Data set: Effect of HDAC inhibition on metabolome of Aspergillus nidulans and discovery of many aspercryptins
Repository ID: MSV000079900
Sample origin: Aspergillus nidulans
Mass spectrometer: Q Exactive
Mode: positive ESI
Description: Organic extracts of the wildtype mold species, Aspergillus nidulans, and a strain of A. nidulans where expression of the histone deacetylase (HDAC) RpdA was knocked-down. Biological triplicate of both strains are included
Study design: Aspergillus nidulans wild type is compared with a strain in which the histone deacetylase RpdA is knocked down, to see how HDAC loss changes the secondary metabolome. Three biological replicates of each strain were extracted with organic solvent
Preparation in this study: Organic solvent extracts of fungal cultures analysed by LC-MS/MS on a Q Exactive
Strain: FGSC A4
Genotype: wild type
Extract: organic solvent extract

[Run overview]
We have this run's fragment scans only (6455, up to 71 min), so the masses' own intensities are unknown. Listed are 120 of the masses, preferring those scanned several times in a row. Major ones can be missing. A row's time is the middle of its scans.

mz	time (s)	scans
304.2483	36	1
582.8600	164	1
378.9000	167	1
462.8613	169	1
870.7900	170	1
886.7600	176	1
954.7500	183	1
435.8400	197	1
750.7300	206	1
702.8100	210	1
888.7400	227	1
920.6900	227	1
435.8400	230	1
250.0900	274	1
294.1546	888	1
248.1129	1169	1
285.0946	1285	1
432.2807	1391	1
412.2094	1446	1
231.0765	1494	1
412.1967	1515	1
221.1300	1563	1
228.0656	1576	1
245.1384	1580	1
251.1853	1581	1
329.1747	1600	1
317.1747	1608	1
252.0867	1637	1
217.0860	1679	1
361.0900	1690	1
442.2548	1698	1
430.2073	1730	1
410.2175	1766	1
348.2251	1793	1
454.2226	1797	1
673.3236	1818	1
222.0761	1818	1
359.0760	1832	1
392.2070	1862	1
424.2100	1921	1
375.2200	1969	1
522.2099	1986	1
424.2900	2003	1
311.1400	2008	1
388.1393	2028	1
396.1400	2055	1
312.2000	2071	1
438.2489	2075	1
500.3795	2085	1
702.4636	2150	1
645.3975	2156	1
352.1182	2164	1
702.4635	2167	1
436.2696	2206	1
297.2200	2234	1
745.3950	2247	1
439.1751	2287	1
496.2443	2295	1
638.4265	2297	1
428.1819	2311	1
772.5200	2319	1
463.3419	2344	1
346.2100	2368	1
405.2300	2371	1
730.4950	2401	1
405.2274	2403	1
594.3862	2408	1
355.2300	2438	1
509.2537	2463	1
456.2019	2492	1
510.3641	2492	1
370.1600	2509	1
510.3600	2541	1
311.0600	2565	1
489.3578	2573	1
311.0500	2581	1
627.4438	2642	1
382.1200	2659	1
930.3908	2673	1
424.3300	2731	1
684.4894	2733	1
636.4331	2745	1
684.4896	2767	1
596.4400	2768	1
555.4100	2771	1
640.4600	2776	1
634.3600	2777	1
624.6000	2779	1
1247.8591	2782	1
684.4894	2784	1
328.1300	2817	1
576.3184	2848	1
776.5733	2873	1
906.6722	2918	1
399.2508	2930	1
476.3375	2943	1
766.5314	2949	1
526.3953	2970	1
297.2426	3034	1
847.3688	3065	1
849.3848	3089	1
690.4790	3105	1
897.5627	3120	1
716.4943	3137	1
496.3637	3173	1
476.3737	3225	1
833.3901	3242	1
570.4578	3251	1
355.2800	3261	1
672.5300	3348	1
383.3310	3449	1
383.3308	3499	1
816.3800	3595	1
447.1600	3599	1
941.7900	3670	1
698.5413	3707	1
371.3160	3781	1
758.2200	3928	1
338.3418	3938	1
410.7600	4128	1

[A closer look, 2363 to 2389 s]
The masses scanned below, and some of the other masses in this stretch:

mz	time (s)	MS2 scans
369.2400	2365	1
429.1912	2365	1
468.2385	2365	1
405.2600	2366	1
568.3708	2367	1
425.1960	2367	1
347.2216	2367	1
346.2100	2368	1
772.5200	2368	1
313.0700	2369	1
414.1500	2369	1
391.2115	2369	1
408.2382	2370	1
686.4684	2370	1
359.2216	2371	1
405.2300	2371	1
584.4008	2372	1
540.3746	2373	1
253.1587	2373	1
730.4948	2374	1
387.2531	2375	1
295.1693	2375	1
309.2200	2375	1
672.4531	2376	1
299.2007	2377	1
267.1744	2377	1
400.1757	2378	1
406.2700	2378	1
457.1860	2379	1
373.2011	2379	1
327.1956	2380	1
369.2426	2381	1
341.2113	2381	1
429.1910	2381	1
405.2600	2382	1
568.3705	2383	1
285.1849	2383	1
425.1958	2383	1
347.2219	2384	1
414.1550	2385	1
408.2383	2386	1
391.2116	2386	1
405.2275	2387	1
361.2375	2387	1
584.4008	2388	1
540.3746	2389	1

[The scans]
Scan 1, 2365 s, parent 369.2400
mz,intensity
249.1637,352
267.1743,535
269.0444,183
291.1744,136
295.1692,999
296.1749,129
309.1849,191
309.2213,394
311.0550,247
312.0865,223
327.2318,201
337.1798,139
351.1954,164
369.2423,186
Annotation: Probably not a sample metabolite as such: calcium adduct ion, CaC16H38N2O3Na+. Estimated probability 0.50.

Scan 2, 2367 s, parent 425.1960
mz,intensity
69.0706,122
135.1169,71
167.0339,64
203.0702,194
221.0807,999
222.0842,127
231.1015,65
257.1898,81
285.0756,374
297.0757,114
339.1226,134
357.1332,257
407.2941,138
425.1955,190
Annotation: Ion formula C25H29O6+; adduct and structure open. Estimated probability 0.96.
Assigned peaks:
425.1955 precursor
357.1332 C20H21O6+ (C5H8 lost)
339.1226 C20H19O5+ (C5H10O lost)
297.0757 C17H13O5+
285.0756 C16H13O5+
257.1898 C18H25O+
231.1015 C14H15O3+
221.0807 C12H13O4+
203.0702 C12H11O3+
167.0339 C8H7O4+
135.1169 C10H15+
69.0706 C5H9+

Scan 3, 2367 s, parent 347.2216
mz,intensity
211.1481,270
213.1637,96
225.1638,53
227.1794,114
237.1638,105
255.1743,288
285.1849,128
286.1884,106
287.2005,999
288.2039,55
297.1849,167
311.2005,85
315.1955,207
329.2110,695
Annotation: Likely formula C21H30O4 ([M+H]+, ion C21H31O4+). Estimated probability 0.90.
Assigned peaks:
329.2110 C21H29O3+ (H2O lost)
315.1955 C20H27O3+ (CH4O lost)
311.2005 C21H27O2+ (2 H2O lost)
297.1849 C20H25O2+
287.2005 C19H27O2+ (C2H4O2 lost)
285.1849 C19H25O2+ (C2H6O2 lost)
255.1743 C18H23O+ (C3H8O3 lost)
237.1638 C18H21+
227.1794 C17H23+
225.1638 C17H21+
213.1637 C16H21+
211.1481 C16H19+

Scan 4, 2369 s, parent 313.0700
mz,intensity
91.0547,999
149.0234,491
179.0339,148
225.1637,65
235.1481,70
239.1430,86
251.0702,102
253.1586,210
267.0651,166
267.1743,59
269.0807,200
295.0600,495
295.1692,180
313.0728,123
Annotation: Likely formula C17H12O6 ([M+H]+, ion C17H13O6+). Estimated probability 0.76.
Assigned peaks:
313.0728 precursor
295.0600 C17H11O5+ (H2O lost)
269.0807 C16H13O4+ (CO2 lost)
267.0651 C16H11O4+ (CH2O2 lost)
251.0702 C16H11O3+ (CH2O3 lost)
179.0339 C9H7O4+
149.0234 C8H5O3+
91.0547 C7H7+

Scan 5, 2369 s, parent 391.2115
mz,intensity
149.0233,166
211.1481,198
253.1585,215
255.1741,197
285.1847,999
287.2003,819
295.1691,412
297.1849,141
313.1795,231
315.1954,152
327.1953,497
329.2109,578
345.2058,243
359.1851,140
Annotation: Ion formula C22H31O6+; adduct and structure open. Estimated probability 1.00.
Assigned peaks:
359.1851 C21H27O5+ (CH4O lost)
345.2058 C21H29O4+ (CH2O2 lost)
329.2109 C21H29O3+ (CH2O3 lost)
327.1953 C21H27O3+ (CH2O2 + H2O lost)
315.1954 C20H27O3+ (C2H4O3 lost)
313.1795 C20H25O3+ (C2H6O3 lost)
297.1849 C20H25O2+ (C2H6O4 lost)
295.1691 C20H23O2+
287.2003 C19H27O2+
285.1847 C19H25O2+
255.1741 C18H23O+
253.1585 C18H21O+
211.1481 C16H19+
149.0233 C8H5O3+

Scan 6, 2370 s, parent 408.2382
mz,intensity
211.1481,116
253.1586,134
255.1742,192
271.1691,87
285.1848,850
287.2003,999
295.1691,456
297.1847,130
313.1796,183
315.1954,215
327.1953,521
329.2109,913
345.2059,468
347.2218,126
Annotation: Likely formula C22H30O6 ([M+NH4]+, ion C22H34NO6+). Estimated probability 0.93.
Assigned peaks:
347.2218 C21H31O4+ (CH3NO2 lost)
345.2059 C21H29O4+ (CH5NO2 lost)
329.2109 C21H29O3+ (CH5NO3 lost)
327.1953 C21H27O3+
315.1954 C20H27O3+ (C2H7NO3 lost)
313.1796 C20H25O3+
297.1847 C20H25O2+
295.1691 C20H23O2+
287.2003 C19H27O2+
285.1848 C19H25O2+
271.1691 C18H23O2+
255.1742 C18H23O+
211.1481 C16H19+

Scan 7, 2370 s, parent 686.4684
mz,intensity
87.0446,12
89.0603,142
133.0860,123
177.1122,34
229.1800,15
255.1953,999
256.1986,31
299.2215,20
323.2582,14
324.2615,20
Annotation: Likely formula C33H64O13 ([M+NH4]+, ion C33H68NO13+). Estimated probability 0.90.
Ranked candidates for C33H64O13 [M+NH4]+:
CC(=O)CCCCCCCCCCC(=O)OCCOCCOCCOCCOCCOCCOCCOCCOCCOCCO (in silico) 0.13
other 0.87
Assigned peaks:
255.1953 C15H27O3+
133.0860 C6H13O3+
89.0603 C4H9O2+

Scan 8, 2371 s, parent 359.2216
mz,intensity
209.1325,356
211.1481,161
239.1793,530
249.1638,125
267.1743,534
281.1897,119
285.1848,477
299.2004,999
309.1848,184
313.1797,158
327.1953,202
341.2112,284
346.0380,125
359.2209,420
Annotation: Ion formula C22H31O4+; adduct and structure open. Estimated probability 1.00.
Assigned peaks:
359.2209 precursor
341.2112 C22H29O3+ (H2O lost)
327.1953 C21H27O3+ (CH4O lost)
313.1797 C20H25O3+ (C2H6O lost)
309.1848 C21H25O2+
299.2004 C20H27O2+ (C2H4O2 lost)
285.1848 C19H25O2+ (C3H6O2 lost)
281.1897 C20H25O+ (C2H6O3 lost)
267.1743 C19H23O+ (C3H8O3 lost)
249.1638 C19H21+
239.1793 C18H23+
211.1481 C16H19+
209.1325 C16H17+

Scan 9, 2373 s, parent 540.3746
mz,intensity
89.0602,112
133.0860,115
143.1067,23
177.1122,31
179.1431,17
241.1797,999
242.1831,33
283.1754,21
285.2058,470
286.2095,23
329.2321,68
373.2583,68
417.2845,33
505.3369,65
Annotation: Likely formula C26H50O10 ([M+NH4]+, ion C26H54NO10+). Estimated probability 0.96.
Assigned peaks:
505.3369 C26H49O9+ (H2O + NH3 lost)
285.2058 C16H29O4+
241.1797 C14H25O3+
133.0860 C6H13O3+
89.0602 C4H9O2+

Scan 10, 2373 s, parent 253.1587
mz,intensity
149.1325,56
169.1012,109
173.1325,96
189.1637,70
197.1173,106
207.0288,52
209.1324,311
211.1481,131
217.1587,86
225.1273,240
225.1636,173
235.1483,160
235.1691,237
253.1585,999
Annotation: Ion formula C18H21O+; adduct and structure open. Estimated probability 1.00.
Assigned peaks:
253.1585 precursor
235.1483 C18H19+ (H2O lost)
225.1636 C17H21+ (CO lost)
225.1273 C16H17O+ (C2H4 lost)
211.1481 C16H19+ (C2H2O lost)
209.1324 C16H17+ (C2H4O lost)
173.1325 C13H17+ (C5H4O lost)
169.1012 C13H13+ (C5H8O lost)
149.1325 C11H17+

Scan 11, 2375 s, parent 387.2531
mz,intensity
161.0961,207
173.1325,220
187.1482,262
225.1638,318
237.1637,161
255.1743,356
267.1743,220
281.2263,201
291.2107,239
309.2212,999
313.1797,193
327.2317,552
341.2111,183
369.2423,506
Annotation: Ion formula C24H35O4+; adduct and structure open. Estimated probability 1.00.
Assigned peaks:
369.2423 C24H33O3+ (H2O lost)
341.2111 C22H29O3+ (C2H6O lost)
327.2317 C22H31O2+ (C2H4O2 lost)
313.1797 C20H25O3+ (C4H10O lost)
309.2212 C22H29O+ (C2H6O3 lost)
291.2107 C22H27+
281.2263 C21H29+
267.1743 C19H23O+
255.1743 C18H23O+
237.1637 C18H21+
225.1638 C17H21+
187.1482 C14H19+
173.1325 C13H17+
161.0961 C11H13O+

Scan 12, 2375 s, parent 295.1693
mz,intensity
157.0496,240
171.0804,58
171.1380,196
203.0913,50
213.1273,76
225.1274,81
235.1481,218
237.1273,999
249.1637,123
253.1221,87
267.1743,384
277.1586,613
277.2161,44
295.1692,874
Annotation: Ion formula C20H23O2+; adduct and structure open. Estimated probability 0.98.
Assigned peaks:
295.1692 precursor
277.1586 C20H21O+ (H2O lost)
267.1743 C19H23O+ (CO lost)
253.1221 C17H17O2+ (C3H6 lost)
249.1637 C19H21+ (CH2O2 lost)
237.1273 C17H17O+ (C3H6O lost)
235.1481 C18H19+ (C2H4O2 lost)
225.1274 C16H17O+ (C4H6O lost)
213.1273 C15H17O+ (C5H6O lost)
171.0804 C12H11O+

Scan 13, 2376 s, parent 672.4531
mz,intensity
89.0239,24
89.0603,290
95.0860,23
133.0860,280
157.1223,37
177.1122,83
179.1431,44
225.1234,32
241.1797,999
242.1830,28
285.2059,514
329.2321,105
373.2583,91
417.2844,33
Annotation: Likely formula C32H62O13 ([M+NH4]+, ion C32H66NO13+). Estimated probability 0.95.
Assigned peaks:
329.2321 C18H33O5+
285.2059 C16H29O4+
241.1797 C14H25O3+
179.1431 C12H19O+
177.1122 C8H17O4+
133.0860 C6H13O3+
89.0603 C4H9O2+

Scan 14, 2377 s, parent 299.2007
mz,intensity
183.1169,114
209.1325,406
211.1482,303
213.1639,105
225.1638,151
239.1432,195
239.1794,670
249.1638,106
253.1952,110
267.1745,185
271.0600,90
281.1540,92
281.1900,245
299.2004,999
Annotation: Ion formula C20H27O2+; adduct and structure open. Estimated probability 1.00.
Assigned peaks:
299.2004 precursor
281.1900 C20H25O+ (H2O lost)
267.1745 C19H23O+ (CH4O lost)
253.1952 C19H25+ (CH2O2 lost)
249.1638 C19H21+
239.1794 C18H23+ (C2H4O2 lost)
239.1432 C17H19O+ (C3H8O lost)
225.1638 C17H21+ (C3H6O2 lost)
213.1639 C16H21+ (C4H6O2 lost)
211.1482 C16H19+ (C4H8O2 lost)
209.1325 C16H17+ (C4H10O2 lost)
183.1169 C14H15+

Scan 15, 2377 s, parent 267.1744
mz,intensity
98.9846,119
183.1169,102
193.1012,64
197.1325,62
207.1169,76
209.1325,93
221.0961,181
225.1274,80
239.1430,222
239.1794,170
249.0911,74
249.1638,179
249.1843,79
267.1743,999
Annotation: Ion formula C19H23O+; adduct and structure open. Estimated probability 0.99.
Assigned peaks:
267.1743 precursor
249.1638 C19H21+ (H2O lost)
239.1794 C18H23+ (CO lost)
239.1430 C17H19O+ (C2H4 lost)
225.1274 C16H17O+ (C3H6 lost)
209.1325 C16H17+ (C3H6O lost)
207.1169 C16H15+ (C3H8O lost)
197.1325 C15H17+ (C4H6O lost)
193.1012 C15H13+ (C4H10O lost)
183.1169 C14H15+ (C5H8O lost)

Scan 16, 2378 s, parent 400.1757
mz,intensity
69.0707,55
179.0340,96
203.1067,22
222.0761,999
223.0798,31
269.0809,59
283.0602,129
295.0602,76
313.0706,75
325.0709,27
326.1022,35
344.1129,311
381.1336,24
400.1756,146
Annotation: Likely formula C22H25NO6 ([M+H]+, ion C22H26NO6+). Estimated probability 0.95.
Assigned peaks:
400.1756 precursor
344.1129 C18H18NO6+ (C4H8 lost)
313.0706 C17H13O6+ (C5H13N lost)
283.0602 C16H11O5+
269.0809 C16H13O4+
222.0761 C11H12NO4+
179.0340 C9H7O4+
69.0707 C5H9+

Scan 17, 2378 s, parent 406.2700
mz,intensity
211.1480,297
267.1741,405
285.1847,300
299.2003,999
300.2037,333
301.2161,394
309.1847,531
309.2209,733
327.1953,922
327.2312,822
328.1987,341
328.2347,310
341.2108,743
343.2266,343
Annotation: Tentative formulas, best first: C22H36N3O4+ 0.31.

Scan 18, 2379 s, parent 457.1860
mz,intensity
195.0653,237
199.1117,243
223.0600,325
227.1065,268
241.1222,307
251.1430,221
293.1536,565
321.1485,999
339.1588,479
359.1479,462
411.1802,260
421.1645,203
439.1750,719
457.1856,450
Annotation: Ion formula C25H29O8+; adduct and structure open. Estimated probability 1.00.
Assigned peaks:
457.1856 precursor
439.1750 C25H27O7+ (H2O lost)
421.1645 C25H25O6+ (2 H2O lost)
411.1802 C24H27O6+ (CH2O2 lost)
339.1588 C21H23O4+
321.1485 C21H21O3+
293.1536 C20H21O2+
251.1430 C18H19O+
241.1222 C16H17O2+
227.1065 C15H15O2+
223.0600 C11H11O5+
199.1117 C14H15O+
195.0653 C10H11O4+

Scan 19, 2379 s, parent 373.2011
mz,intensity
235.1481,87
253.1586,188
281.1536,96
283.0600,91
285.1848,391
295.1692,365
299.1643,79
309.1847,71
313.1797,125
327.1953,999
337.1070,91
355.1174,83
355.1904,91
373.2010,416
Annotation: Ion formula C22H29O5+; adduct and structure open. Estimated probability 1.00.
Assigned peaks:
373.2010 precursor
355.1904 C22H27O4+ (H2O lost)
327.1953 C21H27O3+ (CH2O2 lost)
313.1797 C20H25O3+ (C2H4O2 lost)
309.1847 C21H25O2+ (CH2O2 + H2O lost)
299.1643 C19H23O3+ (C3H6O2 lost)
295.1692 C20H23O2+ (C2H6O3 lost)
285.1848 C19H25O2+ (C3H4O3 lost)
281.1536 C19H21O2+ (C3H8O3 lost)
253.1586 C18H21O+
235.1481 C18H19+

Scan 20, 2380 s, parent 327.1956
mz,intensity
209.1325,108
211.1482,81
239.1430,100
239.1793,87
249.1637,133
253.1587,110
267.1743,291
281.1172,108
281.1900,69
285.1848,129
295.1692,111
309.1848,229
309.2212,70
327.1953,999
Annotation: Ion formula C21H27O3+; adduct and structure open. Estimated probability 1.00.
Assigned peaks:
327.1953 precursor
309.1848 C21H25O2+ (H2O lost)
295.1692 C20H23O2+ (CH4O lost)
285.1848 C19H25O2+ (C2H2O lost)
281.1900 C20H25O+ (CH2O2 lost)
267.1743 C19H23O+ (C2H4O2 lost)
253.1587 C18H21O+ (C3H6O2 lost)
249.1637 C19H21+ (C2H6O3 lost)
239.1793 C18H23+ (C3H4O3 lost)
239.1430 C17H19O+ (C4H8O2 lost)
211.1482 C16H19+
209.1325 C16H17+

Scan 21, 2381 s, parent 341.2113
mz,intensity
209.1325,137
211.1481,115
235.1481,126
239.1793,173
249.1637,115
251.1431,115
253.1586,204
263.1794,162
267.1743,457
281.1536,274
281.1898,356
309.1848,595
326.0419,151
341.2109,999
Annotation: Ion formula C22H29O3+; adduct and structure open. Estimated probability 1.00.
Assigned peaks:
341.2109 precursor
309.1848 C21H25O2+ (CH4O lost)
281.1898 C20H25O+ (C2H4O2 lost)
281.1536 C19H21O2+ (C3H8O lost)
267.1743 C19H23O+ (C3H6O2 lost)
263.1794 C20H23+ (C2H6O3 lost)
253.1586 C18H21O+ (C4H8O2 lost)
251.1431 C18H19O+ (C4H10O2 lost)
249.1637 C19H21+ (C3H8O3 lost)
239.1793 C18H23+
235.1481 C18H19+
211.1481 C16H19+
209.1325 C16H17+

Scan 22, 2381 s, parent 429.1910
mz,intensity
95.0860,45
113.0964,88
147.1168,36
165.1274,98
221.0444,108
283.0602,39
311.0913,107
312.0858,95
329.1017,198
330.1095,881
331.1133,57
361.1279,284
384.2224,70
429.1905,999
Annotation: Best ion formula, uncertain: C24H29O7+. Estimated probability 0.66.
Assigned peaks:
429.1905 precursor
361.1279 C19H21O7+ (C5H8 lost)
330.1095 C18H18O6+•
329.1017 C18H17O6+
311.0913 C18H15O5+
283.0602 C16H11O5+
221.0444 C11H9O5+
165.1274 C11H17O+
147.1168 C11H15+
113.0964 C7H13O+
95.0860 C7H11+

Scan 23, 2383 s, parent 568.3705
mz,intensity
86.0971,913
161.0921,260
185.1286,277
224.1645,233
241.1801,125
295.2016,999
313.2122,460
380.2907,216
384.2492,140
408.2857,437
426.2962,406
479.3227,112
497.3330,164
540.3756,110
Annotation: Likely formula C28H49N5O7 ([M+H]+, ion C28H50N5O7+). Estimated probability 1.00. Class: Peptidomimetics.
Ranked candidates for C28H49N5O7 [M+H]+:
CCCCCCCCC1CC(=O)NCC(=O)NC(C)C(=O)NC(CC(C)C)C(=O)NC(C)C(=O)NC(C)C(=O)O1 (in silico) 0.08
Isariin C, CCCCCCC1CC(=O)NCC(=O)NC(C(C)C)C(=O)NC(CC(C)C)C(=O)NC(C)C(=O)NC(C)C(=O)O1 0.05
CCCCCCC(C)C1CC(=O)NCC(=O)NC(C)C(=O)NC(CC(C)C)C(=O)NC(C)C(=O)NC(C)C(=O)O1 (in silico) 0.03
other 0.84
Assigned peaks:
540.3756 C27H50N5O6+ (CO lost)
497.3330 C25H45N4O6+ (C3H5NO lost)
479.3227 C25H43N4O5+ (C3H7NO2 lost)
426.2962 C22H40N3O5+
408.2857 C22H38N3O4+
384.2492 C19H34N3O5+
380.2907 C21H38N3O3+
313.2122 C16H29N2O4+
295.2016 C16H27N2O3+
241.1801 C14H25O3+
224.1645 C13H22NO2+
185.1286 C9H17N2O2+
161.0921 C6H13N2O3+
86.0971 C5H12N+

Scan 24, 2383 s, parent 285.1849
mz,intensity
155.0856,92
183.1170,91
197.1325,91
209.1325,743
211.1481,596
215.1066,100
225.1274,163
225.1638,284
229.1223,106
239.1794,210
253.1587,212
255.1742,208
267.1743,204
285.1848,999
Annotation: Ion formula C19H25O2+; adduct and structure open. Estimated probability 0.99.
Assigned peaks:
285.1848 precursor
267.1743 C19H23O+ (H2O lost)
255.1742 C18H23O+ (CH2O lost)
253.1587 C18H21O+ (CH4O lost)
239.1794 C18H23+ (CH2O2 lost)
229.1223 C15H17O2+ (C4H8 lost)
225.1638 C17H21+ (C2H4O2 lost)
225.1274 C16H17O+ (C3H8O lost)
215.1066 C14H15O2+ (C5H10 lost)
211.1481 C16H19+ (C3H6O2 lost)
209.1325 C16H17+ (C3H8O2 lost)
197.1325 C15H17+ (C4H8O2 lost)
183.1170 C14H15+
155.0856 C12H11+

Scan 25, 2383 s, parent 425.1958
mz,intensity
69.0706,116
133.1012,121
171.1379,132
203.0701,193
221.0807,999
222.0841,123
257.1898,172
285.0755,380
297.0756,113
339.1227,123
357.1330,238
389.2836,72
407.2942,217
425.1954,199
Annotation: Ion formula C25H29O6+; adduct and structure open. Estimated probability 0.96.
Assigned peaks:
425.1954 precursor
357.1330 C20H21O6+ (C5H8 lost)
339.1227 C20H19O5+ (C5H10O lost)
297.0756 C17H13O5+
285.0755 C16H13O5+
257.1898 C18H25O+
221.0807 C12H13O4+
203.0701 C12H11O3+
171.1379 C10H19O2+
133.1012 C10H13+
69.0706 C5H9+

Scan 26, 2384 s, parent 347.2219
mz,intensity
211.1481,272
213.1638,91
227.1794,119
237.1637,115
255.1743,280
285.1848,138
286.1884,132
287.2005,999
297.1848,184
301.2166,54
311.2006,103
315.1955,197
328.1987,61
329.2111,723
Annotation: Likely formula C21H30O4 ([M+H]+, ion C21H31O4+). Estimated probability 0.90.
Assigned peaks:
329.2111 C21H29O3+ (H2O lost)
315.1955 C20H27O3+ (CH4O lost)
311.2006 C21H27O2+ (2 H2O lost)
301.2166 C20H29O2+ (CH2O2 lost)
297.1848 C20H25O2+
287.2005 C19H27O2+ (C2H4O2 lost)
285.1848 C19H25O2+ (C2H6O2 lost)
255.1743 C18H23O+ (C3H8O3 lost)
237.1637 C18H21+
227.1794 C17H23+
213.1638 C16H21+
211.1481 C16H19+

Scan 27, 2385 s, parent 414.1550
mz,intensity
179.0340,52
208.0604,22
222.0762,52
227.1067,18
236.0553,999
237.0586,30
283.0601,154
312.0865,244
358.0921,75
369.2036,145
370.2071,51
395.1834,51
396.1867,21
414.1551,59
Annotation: Best ion formula, uncertain: C22H24NO7+. Estimated probability 0.82.
Ranked candidates for C22H23NO7 [M+H]+:
CCC(C(=O)OCC(=O)Nc1cc(C(=O)OC)cc(C(=O)OC)c1)c1ccccc1 0.12
Irpexine, CC(C)=CCc1ccc(O)c(C2c3c(O)cc(C(=O)O)cc3C(=O)N2CCO)c1O 0.06
COC(=O)c1cc(NC(=O)COC(=O)C(C)(C)c2ccccc2)cc(C(=O)OC)c1 0.05
CCC(C(=O)OCC(=O)Nc1cc(C(=O)OC)ccc1C(=O)OC)c1ccccc1 0.04
other 0.73
Assigned peaks:
414.1551 precursor
358.0921 C18H16NO7+ (C4H8 lost)
312.0865 C17H14NO5+
283.0601 C16H11O5+
236.0553 C11H10NO5+
222.0762 C11H12NO4+
179.0340 C9H7O4+

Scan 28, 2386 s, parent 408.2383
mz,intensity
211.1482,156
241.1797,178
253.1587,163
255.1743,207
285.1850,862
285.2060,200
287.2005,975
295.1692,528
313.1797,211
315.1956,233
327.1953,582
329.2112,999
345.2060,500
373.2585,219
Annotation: Likely formula C22H30O6 ([M+NH4]+, ion C22H34NO6+). Estimated probability 0.93.
Assigned peaks:
345.2060 C21H29O4+ (CH5NO2 lost)
329.2112 C21H29O3+ (CH5NO3 lost)
327.1953 C21H27O3+
315.1956 C20H27O3+ (C2H7NO3 lost)
313.1797 C20H25O3+
295.1692 C20H23O2+
287.2005 C19H27O2+
285.2060 C16H29O4+
285.1850 C19H25O2+
255.1743 C18H23O+
241.1797 C14H25O3+
211.1482 C16H19+

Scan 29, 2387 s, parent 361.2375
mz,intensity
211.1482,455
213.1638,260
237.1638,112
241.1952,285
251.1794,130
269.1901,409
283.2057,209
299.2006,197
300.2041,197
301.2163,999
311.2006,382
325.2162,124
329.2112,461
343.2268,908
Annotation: Ion formula C22H33O4+; adduct and structure open. Estimated probability 1.00.
Assigned peaks:
343.2268 C22H31O3+ (H2O lost)
329.2112 C21H29O3+ (CH4O lost)
325.2162 C22H29O2+ (2 H2O lost)
311.2006 C21H27O2+
301.2163 C20H29O2+ (C2H4O2 lost)
299.2006 C20H27O2+ (C2H6O2 lost)
283.2057 C20H27O+ (C2H6O3 lost)
269.1901 C19H25O+ (C3H8O3 lost)
251.1794 C19H23+
241.1952 C18H25+
213.1638 C16H21+
211.1482 C16H19+

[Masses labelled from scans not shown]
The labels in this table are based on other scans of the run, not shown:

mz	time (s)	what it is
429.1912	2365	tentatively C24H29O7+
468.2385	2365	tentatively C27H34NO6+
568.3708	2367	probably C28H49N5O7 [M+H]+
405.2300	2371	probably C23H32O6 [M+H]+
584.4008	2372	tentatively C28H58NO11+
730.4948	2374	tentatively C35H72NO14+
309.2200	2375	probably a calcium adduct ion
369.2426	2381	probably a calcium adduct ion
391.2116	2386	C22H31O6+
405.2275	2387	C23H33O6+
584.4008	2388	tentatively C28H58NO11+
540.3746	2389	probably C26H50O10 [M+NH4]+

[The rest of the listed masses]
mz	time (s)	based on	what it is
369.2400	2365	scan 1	probably a calcium adduct ion
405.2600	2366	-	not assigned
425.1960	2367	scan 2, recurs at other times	C25H29O6+ (perhaps background, or a peak's tail)
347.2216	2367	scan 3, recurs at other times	probably C21H30O4 [M+H]+ (perhaps background, or a peak's tail)
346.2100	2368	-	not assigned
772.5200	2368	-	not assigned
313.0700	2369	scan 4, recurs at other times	probably C17H12O6 [M+H]+ (perhaps background, or a peak's tail)
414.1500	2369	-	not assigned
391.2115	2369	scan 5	C22H31O6+
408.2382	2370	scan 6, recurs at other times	probably C22H30O6 [M+NH4]+ (perhaps background, or a peak's tail)
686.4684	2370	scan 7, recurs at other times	probably C33H64O13 [M+NH4]+ (perhaps background, or a peak's tail)
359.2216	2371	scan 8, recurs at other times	C22H31O4+ (perhaps background, or a peak's tail)
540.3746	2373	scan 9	probably C26H50O10 [M+NH4]+
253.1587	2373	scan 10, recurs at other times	C18H21O+ (perhaps background, or a peak's tail)
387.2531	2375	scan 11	C24H35O4+
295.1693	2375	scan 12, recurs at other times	C20H23O2+ (perhaps background, or a peak's tail)
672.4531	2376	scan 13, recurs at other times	probably C32H62O13 [M+NH4]+ (perhaps background, or a peak's tail)
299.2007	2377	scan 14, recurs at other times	C20H27O2+ (perhaps background, or a peak's tail)
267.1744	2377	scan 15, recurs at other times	C19H23O+ (perhaps background, or a peak's tail)
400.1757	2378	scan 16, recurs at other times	probably C22H25NO6 [M+H]+ (perhaps background, or a peak's tail)
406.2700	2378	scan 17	not assigned
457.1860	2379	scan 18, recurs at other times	C25H29O8+ (perhaps background, or a peak's tail)
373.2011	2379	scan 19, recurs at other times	C22H29O5+ (perhaps background, or a peak's tail)
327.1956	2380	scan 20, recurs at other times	C21H27O3+ (perhaps background, or a peak's tail)
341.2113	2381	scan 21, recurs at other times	C22H29O3+ (perhaps background, or a peak's tail)
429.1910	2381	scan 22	tentatively C24H29O7+
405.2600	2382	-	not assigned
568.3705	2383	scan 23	probably C28H49N5O7 [M+H]+
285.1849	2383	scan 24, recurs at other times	C19H25O2+ (perhaps background, or a peak's tail)
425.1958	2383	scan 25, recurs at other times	C25H29O6+ (perhaps background, or a peak's tail)
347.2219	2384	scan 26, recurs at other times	probably C21H30O4 [M+H]+ (perhaps background, or a peak's tail)
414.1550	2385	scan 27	tentatively C22H24NO7+
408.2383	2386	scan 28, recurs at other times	probably C22H30O6 [M+NH4]+ (perhaps background, or a peak's tail)
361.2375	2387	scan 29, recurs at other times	C22H33O4+ (perhaps background, or a peak's tail)